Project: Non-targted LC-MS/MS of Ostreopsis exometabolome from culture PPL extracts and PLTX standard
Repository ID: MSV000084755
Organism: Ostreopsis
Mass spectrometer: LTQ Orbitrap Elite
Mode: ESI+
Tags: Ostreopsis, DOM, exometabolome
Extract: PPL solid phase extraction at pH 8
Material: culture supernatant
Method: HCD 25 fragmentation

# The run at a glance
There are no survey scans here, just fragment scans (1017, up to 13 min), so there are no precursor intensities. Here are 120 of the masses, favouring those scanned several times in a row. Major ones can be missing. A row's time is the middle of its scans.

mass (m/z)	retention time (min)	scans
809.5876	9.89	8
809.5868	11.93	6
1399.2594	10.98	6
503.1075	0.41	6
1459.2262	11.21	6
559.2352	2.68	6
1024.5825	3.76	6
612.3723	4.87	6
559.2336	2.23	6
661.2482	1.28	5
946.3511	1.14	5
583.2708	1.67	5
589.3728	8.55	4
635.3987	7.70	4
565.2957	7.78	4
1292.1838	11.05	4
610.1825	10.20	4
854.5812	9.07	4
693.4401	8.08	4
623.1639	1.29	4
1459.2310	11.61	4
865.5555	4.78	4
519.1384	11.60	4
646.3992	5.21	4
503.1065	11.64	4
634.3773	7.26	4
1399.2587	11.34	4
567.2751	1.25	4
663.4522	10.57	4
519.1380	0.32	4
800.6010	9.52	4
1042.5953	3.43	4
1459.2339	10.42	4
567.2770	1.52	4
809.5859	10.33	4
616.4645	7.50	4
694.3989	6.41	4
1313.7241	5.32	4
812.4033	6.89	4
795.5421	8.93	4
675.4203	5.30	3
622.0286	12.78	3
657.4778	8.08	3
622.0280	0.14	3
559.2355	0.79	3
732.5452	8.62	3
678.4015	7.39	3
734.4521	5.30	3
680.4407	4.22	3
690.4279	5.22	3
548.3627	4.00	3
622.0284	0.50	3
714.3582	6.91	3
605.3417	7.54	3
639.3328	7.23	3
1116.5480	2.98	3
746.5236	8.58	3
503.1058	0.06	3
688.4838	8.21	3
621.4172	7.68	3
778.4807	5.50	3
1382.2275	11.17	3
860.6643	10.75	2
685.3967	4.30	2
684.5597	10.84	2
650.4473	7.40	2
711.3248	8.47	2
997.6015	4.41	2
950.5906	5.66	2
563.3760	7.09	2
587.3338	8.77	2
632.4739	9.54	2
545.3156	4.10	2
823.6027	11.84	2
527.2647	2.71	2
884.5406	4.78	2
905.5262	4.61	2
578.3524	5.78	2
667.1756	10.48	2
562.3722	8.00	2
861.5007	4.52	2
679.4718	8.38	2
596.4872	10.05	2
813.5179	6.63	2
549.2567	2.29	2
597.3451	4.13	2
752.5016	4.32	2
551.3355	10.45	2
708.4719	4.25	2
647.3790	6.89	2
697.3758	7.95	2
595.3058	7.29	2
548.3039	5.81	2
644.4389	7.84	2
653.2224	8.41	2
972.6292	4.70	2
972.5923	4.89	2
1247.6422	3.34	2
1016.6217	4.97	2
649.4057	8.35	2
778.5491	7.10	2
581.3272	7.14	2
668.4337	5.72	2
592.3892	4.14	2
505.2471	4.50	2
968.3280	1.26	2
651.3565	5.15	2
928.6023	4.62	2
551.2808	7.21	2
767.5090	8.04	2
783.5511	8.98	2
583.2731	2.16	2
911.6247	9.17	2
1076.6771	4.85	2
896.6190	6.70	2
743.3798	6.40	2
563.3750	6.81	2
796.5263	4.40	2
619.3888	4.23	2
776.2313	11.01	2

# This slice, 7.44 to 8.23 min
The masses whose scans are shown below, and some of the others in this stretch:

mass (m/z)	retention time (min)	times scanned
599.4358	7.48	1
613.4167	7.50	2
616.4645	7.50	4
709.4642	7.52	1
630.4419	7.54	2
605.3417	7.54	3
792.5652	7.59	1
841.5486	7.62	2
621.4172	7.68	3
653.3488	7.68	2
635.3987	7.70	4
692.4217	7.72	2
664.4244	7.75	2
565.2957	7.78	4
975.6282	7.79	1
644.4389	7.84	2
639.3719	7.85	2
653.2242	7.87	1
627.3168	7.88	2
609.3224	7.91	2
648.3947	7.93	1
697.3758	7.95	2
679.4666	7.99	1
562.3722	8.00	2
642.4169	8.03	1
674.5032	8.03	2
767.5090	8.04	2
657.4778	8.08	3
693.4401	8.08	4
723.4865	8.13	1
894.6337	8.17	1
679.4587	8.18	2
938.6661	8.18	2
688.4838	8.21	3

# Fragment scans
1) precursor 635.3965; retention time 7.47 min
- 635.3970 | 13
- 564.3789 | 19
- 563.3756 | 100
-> C30H60NaO12+; most likely C30H60O12 as [M+Na]+. No structure assigned. Another ion of the same compound would help confirm this. (p = 0.89)

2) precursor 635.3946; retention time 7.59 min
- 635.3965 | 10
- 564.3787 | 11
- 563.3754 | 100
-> C30H60NaO12+; most likely C30H60O12 as [M+Na]+. No structure assigned. Another ion of the same compound would help confirm this. (p = 0.86)

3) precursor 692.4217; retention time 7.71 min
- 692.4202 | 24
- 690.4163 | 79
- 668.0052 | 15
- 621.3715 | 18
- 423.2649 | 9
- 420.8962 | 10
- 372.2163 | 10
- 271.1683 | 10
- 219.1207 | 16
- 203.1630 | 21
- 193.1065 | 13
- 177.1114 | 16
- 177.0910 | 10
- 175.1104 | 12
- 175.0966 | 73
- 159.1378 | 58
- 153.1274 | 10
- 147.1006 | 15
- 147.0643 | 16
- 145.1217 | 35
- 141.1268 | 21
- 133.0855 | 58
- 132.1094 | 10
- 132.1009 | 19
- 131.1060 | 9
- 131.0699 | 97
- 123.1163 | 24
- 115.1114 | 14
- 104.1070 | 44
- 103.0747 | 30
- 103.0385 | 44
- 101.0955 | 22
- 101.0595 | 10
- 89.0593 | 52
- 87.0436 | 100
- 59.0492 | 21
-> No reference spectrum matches. Formula: undetermined. Fragments with one fitting formula: 159.1378 C9H19O2+, 153.1274 C10H17O+, 123.1163 C9H15+, 104.1070 C5H14NO+, 103.0385 C4H7O3+, 101.0595 C5H9O2+, 89.0593 C4H9O2+, 87.0436 C4H7O2+, 59.0492 C3H7O+. Possible markers: 104.1070 (choline), 89.0593 (polyethylene glycol unit).

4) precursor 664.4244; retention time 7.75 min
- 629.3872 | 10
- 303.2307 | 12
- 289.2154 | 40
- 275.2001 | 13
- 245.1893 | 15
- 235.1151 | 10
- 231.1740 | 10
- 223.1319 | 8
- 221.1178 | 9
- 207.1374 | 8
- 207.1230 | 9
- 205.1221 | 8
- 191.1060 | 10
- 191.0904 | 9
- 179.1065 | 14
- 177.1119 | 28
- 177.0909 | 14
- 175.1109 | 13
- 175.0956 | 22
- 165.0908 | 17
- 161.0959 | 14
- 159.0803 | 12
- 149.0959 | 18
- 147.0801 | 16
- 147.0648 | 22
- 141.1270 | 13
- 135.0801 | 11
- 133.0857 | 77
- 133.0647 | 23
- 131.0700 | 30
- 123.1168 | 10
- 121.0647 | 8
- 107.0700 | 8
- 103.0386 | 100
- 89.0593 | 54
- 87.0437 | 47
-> C33H62NO12+; most likely C33H58O12 as [M+NH4]+. No structure assigned. (p = 0.88). Class: Benzene and substituted derivatives.
Peak assignments: 629.3872 = C33H57O11+ loss of H2O + NH3 | 303.2307 = C20H31O2+ | 289.2154 = C19H29O2+ | 275.2001 = C18H27O2+ | 245.1893 = C17H25O+ | 231.1740 = C16H23O+ | 223.1319 = C13H19O3+ | 221.1178 = C13H17O3+ | 207.1374 = C13H19O2+ | 207.1230 = C9H19O5+ | 205.1221 = C13H17O2+ | 191.1060 = C12H15O2+ | 191.0904 = C8H15O5+ | 179.1065 = C11H15O2+ | 177.1119 = C8H17O4+ | 177.0909 = C11H13O2+ | 175.1109 = C12H15O+ | 175.0956 = C8H15O4+ | 165.0908 = C10H13O2+ | 161.0959 = C11H13O+ | 159.0803 = C11H11O+ | 149.0959 = C10H13O+ | 147.0801 = C10H11O+ | 147.0648 = C6H11O4+ | 141.1270 = C9H17O+ | 135.0801 = C9H11O+ | 133.0647 = C9H9O+ | 131.0700 = C6H11O3+ | 123.1168 = C9H15+ | 121.0647 = C8H9O+ | 107.0700 = C4H11O3+ | 103.0386 = C4H7O3+ | 89.0593 = C4H9O2+ | 87.0437 = C4H7O2+

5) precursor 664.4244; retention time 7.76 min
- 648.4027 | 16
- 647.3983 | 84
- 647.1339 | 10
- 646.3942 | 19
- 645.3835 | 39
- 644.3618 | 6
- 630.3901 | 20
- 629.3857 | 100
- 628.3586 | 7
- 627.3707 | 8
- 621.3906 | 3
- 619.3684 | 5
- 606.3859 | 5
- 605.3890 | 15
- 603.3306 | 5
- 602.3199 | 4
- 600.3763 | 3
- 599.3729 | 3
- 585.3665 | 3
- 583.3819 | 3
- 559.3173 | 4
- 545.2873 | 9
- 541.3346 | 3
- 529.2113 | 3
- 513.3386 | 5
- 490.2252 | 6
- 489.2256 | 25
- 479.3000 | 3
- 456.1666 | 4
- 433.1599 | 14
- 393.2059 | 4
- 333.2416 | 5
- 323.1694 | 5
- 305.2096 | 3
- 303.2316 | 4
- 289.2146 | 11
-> C33H62NO12+; most likely C33H58O12 as [M+NH4]+. No structure assigned. This scan alone may not settle the call. (p = 0.87).
Peak assignments: 647.3983 = C33H59O12+ loss of NH3 | 646.3942 = C33H58O12+• | 629.3857 = C33H57O11+ loss of H2O + NH3 | 619.3684 = C31H55O12+ loss of C2H7N | 606.3859 = C30H56NO11+ loss of C3H6O | 605.3890 = C31H57O11+ loss of C2H5NO | 333.2416 = C21H33O3+ | 323.1694 = C14H27O8+ | 303.2316 = C20H31O2+ | 289.2146 = C19H29O2+

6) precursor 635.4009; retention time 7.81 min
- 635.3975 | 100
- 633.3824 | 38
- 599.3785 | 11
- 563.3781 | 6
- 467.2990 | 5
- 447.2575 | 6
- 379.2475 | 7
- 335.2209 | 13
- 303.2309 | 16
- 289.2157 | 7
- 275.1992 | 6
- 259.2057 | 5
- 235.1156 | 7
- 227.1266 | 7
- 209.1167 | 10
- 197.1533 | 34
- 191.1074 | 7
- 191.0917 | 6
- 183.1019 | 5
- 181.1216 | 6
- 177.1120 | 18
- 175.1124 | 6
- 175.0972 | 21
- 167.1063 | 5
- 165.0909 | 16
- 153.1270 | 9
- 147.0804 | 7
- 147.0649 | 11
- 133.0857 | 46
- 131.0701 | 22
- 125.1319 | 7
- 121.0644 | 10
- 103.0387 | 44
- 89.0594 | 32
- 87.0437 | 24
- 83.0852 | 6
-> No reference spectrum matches. Formula candidates: C32H59O12+, score 0.66; C33H55N4O8+, score 0.12. Top candidate: [M+H]+ of C32H58O12. Assuming C32H59O12+: peaks explained: 599.3785 C32H55O10+, 563.3781 C29H55O10+, 447.2575 C22H39O9+, 335.2209 C20H31O4+, 303.2309 C20H31O2+, 289.2157 C19H29O2+, 275.1992 C18H27O2+, 259.2057 C18H27O+, 227.1266 C12H19O4+, 209.1167 C12H17O3+, 197.1533 C12H21O2+, 191.0917 C8H15O5+, 183.1019 C10H15O3+, 181.1216 C11H17O2+, 177.1120 C8H17O4+, 175.1124 C12H15O+, 175.0972 C8H15O4+, 167.1063 C10H15O2+, 165.0909 C10H13O2+, 153.1270 C10H17O+, 147.0804 C10H11O+, 147.0649 C6H11O4+, 131.0701 C6H11O3+, 125.1319 C9H17+, 121.0644 C8H9O+, 103.0387 C4H7O3+, 89.0594 C4H9O2+, 87.0437 C4H7O2+, 83.0852 C6H11+. Precursor loses 2 H2O to 599.3785.

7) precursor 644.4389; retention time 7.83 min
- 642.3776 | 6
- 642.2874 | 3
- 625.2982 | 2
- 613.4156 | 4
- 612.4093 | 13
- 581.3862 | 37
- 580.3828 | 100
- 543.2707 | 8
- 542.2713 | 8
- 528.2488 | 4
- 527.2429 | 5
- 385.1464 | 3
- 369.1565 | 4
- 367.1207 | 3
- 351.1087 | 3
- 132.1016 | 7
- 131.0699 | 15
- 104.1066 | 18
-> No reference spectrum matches. Formula: undetermined. Fragments with one fitting formula: 132.1016 C6H14NO2+, 104.1066 C5H14NO+. Possible markers: 104.1066 (choline).

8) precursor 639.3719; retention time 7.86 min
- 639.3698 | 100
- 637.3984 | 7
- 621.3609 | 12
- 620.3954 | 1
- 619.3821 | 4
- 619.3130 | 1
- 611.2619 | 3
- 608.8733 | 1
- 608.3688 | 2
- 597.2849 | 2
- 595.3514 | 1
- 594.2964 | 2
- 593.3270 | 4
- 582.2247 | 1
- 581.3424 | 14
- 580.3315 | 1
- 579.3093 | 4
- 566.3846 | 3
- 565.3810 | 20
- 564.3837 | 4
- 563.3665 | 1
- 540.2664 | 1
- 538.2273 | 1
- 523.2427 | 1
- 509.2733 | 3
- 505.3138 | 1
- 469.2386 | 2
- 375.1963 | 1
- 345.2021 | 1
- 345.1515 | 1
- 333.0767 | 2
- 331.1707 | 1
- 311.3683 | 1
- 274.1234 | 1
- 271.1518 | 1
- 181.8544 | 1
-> Best formula C39H47FN4O3 as [M+H]+; not identified further.
Peak assignments: 639.3698 = C39H48FN4O3+ precursor | 621.3609 = C39H46FN4O2+ loss of H2O | 593.3270 = C37H42FN4O2+ loss of C2H6O | 580.3315 = C37H43FN3O2+ loss of C2H5NO | 579.3093 = C36H40FN4O2+ loss of C3H8O | 565.3810 = C38H48FN3+• | 564.3837 = C37H48N4O+• | 540.2664 = C33H35FN3O3+ loss of C6H13N | 509.2733 = C34H36FNO2+• | 469.2386 = C29H30FN4O+ | 345.1515 = C21H18FN4+ | 331.1707 = C20H24FO3+

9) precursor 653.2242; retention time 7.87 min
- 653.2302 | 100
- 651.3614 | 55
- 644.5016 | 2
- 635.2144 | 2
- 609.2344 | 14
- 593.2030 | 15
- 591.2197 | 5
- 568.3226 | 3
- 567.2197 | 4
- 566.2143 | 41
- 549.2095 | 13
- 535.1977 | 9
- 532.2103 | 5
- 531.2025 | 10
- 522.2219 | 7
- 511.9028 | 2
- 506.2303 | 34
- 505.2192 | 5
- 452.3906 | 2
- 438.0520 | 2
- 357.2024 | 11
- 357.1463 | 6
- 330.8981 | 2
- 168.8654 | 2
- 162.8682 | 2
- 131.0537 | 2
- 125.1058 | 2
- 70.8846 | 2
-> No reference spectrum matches. Formula: undetermined. Precursor loses CO2 to 609.2344, C2H4O2 to 593.2030.

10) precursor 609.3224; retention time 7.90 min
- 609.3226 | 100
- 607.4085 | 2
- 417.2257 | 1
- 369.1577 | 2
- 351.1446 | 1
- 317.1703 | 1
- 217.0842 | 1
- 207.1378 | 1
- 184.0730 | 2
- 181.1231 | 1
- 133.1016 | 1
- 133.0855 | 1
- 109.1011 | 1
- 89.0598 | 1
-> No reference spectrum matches. Formula: undetermined. Fragments with one fitting formula: 109.1011 C8H13+, 89.0598 C4H9O2+. Possible markers: 89.0598 (polyethylene glycol unit).

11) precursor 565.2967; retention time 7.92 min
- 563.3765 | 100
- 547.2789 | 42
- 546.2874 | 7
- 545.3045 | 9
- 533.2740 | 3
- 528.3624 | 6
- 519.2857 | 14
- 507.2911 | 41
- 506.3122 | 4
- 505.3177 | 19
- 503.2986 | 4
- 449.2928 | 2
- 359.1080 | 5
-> Best ion formula, uncertain: C28H46NaO10+. This scan alone may not settle the call.

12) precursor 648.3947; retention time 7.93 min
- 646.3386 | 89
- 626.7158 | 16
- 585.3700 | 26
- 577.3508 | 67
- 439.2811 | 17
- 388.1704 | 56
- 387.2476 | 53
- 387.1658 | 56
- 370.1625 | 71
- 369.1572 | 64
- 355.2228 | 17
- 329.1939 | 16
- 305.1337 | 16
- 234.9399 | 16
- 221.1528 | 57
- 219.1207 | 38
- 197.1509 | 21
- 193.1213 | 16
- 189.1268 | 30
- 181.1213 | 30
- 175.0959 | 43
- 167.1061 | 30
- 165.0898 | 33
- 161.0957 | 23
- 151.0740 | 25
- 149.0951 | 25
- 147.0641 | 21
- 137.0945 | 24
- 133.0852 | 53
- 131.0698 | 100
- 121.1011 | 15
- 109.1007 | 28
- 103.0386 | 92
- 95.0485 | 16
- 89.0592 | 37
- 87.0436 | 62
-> Composition C32H58NO12+; not identified further. This scan alone may not settle the call. (p = 0.93).
Peak assignments: 388.1704 = C18H28O9+• | 387.1658 = C18H27O9+ | 370.1625 = C18H26O8+• | 329.1939 = C17H29O6+ | 221.1528 = C14H21O2+ | 193.1213 = C12H17O2+ | 189.1268 = C13H17O+ | 181.1213 = C11H17O2+ | 175.0959 = C8H15O4+ | 167.1061 = C10H15O2+ | 165.0898 = C10H13O2+ | 161.0957 = C11H13O+ | 149.0951 = C10H13O+ | 147.0641 = C6H11O4+ | 131.0698 = C6H11O3+ | 121.1011 = C9H13+ | 109.1007 = C8H13+ | 103.0386 = C4H7O3+ | 95.0485 = C6H7O+ | 89.0592 = C4H9O2+ | 87.0436 = C4H7O2+

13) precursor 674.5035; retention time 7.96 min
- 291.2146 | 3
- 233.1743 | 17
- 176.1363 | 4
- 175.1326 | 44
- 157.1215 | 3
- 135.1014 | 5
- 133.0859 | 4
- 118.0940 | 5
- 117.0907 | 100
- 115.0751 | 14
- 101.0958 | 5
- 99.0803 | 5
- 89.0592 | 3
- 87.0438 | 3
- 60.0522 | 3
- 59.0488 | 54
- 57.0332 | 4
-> C33H68O12, seen as [M+NH4]+; assigned to PPG (11), CC(O)COC(C)COC(C)COC(C)COC(C)COC(C)COC(C)COC(C)COC(C)COC(C)COC(C)CO. (p = 0.91).
Ranked candidates for C33H68O12 [M+NH4]+: PPG (11), CC(O)COC(C)COC(C)COC(C)COC(C)COC(C)COC(C)COC(C)COC(C)COC(C)COC(C)CO 0.91 | none of these 0.09
Peak assignments: 233.1743 = C12H25O4+ | 175.1326 = C9H19O3+ | 135.1014 = C6H15O3+ | 117.0907 = C6H13O2+ | 115.0751 = C6H11O2+ | 101.0958 = C6H13O+ | 99.0803 = C6H11O+ | 59.0488 = C3H7O+ | 57.0332 = C3H5O+

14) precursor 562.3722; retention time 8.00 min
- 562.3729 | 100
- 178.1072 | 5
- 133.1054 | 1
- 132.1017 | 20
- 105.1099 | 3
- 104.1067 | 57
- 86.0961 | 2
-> [M+H]+ of C32H51NO7; a weak lead is LDGCC 22:6, CCC=CCC=CCC=CCC=CCC=CCC=CCCC(=O)OCC(O)COC(OCC[N+](C)(C)C)C(=O)[O-] or something close to it. (p = 0.66).
Peak assignments: 562.3729 = C32H52NO7+ precursor | 178.1072 = C7H16NO4+ | 132.1017 = C6H14NO2+ | 104.1067 = C5H14NO+

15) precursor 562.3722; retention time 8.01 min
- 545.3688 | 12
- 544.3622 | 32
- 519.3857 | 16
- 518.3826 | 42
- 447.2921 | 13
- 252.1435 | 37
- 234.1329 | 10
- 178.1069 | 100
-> [M+H]+ of C32H51NO7; a weak lead is LDGCC 22:6, CCC=CCC=CCC=CCC=CCC=CCC=CCCC(=O)OCC(O)COC(OCC[N+](C)(C)C)C(=O)[O-] or something close to it. This scan alone may not settle the call. (p = 0.62).
Peak assignments: 545.3688 = C32H51NO6+• | 544.3622 = C32H50NO6+ loss of H2O | 518.3826 = C31H52NO5+ loss of CO2 | 252.1435 = C10H22NO6+ | 234.1329 = C10H20NO5+ | 178.1069 = C7H16NO4+

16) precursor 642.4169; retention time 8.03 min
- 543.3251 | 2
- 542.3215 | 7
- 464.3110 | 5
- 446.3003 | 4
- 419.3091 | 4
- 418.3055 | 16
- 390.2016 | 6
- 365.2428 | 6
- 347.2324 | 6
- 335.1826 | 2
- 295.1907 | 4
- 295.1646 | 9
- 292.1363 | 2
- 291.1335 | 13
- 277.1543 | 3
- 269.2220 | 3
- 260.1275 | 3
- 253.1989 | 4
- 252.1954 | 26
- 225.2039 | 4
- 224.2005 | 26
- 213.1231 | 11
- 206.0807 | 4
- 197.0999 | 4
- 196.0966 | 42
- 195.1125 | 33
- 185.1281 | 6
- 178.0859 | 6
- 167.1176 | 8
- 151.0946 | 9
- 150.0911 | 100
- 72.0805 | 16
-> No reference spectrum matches. Formula: undetermined. Fragments with one fitting formula: 167.1176 C9H15N2O+, 150.0911 C9H12NO+, 72.0805 C4H10N+.

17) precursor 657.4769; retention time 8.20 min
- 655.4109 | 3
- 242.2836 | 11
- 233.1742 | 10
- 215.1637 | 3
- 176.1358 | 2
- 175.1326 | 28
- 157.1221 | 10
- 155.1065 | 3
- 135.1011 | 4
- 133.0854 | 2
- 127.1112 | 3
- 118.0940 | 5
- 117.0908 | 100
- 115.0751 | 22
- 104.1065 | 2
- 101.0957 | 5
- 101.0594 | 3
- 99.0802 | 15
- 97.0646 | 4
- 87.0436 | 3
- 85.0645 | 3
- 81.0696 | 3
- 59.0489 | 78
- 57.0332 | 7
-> This mass peaks at the same time as that of scan 13, and the two masses fit one molecule, C33H68O12, as [M+NH4]+ there and [M+H]+ here. [M+H]+ of C33H68O12, probably PPG (11), CC(O)COC(C)COC(C)COC(C)COC(C)COC(C)COC(C)COC(C)COC(C)COC(C)COC(C)CO. (p = 0.88).
Ranked candidates for C33H68O12 [M+H]+: PPG (11), CC(O)COC(C)COC(C)COC(C)COC(C)COC(C)COC(C)COC(C)COC(C)COC(C)COC(C)CO 0.88 | none of these 0.12
Peak assignments: 233.1742 = C12H25O4+ | 175.1326 = C9H19O3+ | 157.1221 = C9H17O2+ | 135.1011 = C6H15O3+ | 117.0908 = C6H13O2+ | 115.0751 = C6H11O2+ | 101.0957 = C6H13O+ | 99.0802 = C6H11O+ | 59.0489 = C3H7O+ | 57.0332 = C3H5O+

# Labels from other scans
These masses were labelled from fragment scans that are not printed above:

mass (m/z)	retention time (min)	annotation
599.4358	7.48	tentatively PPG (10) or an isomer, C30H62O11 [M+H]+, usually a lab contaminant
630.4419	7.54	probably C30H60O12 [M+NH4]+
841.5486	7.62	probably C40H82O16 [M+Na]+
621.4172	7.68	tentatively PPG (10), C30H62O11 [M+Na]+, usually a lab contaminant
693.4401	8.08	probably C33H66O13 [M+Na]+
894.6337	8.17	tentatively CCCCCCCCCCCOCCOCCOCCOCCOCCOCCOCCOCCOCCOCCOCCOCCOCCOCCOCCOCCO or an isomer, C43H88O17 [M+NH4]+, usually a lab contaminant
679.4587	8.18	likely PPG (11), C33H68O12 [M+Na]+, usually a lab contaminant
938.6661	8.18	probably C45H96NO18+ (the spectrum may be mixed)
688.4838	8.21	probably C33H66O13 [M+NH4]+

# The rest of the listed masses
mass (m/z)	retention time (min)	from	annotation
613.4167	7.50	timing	probably [M+H]+ of the molecule that gives 630.4419 (C30H60O12)
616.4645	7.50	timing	probably [M+NH4]+ of the molecule that gives 599.4358 (tentatively PPG (10) or an isomer), usually a lab contaminant
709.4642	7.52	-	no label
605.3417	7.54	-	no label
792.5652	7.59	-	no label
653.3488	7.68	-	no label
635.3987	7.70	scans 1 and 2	probably C30H60O12 [M+Na]+
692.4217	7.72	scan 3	no label
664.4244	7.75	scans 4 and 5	probably C33H58O12 [M+NH4]+
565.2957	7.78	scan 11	tentatively C28H46NaO10+
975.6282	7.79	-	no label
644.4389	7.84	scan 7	no label
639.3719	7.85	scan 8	probably C39H47FN4O3 [M+H]+
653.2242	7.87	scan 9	no label
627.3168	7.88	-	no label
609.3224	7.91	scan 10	no label
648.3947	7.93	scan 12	probably C32H58NO12+
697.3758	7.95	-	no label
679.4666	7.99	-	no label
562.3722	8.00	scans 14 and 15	tentatively LDGCC 22:6 or an isomer, C32H51NO7 [M+H]+
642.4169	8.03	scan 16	no label
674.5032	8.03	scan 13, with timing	probably [M+NH4]+ of the molecule that gives 657.4778 (likely PPG (11)), usually a lab contaminant
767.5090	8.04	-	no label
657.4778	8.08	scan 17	likely PPG (11), C33H68O12 [M+H]+, usually a lab contaminant
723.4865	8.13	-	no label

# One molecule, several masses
- At 7.48 min, 2 masses probably come from one molecule, tentatively PPG (10) or an isomer (C30H62O11), usually a lab contaminant: 599.4358 [M+H]+ and 616.4645 [M+NH4]+.
- At 7.54 min, 2 masses probably come from one molecule, C30H60O12: 630.4419 [M+NH4]+ and 613.4167 [M+H]+.
- At 8.08 min, 2 masses probably come from one molecule, likely PPG (11) (C33H68O12), usually a lab contaminant: 657.4778 [M+H]+ and 674.5032 [M+NH4]+.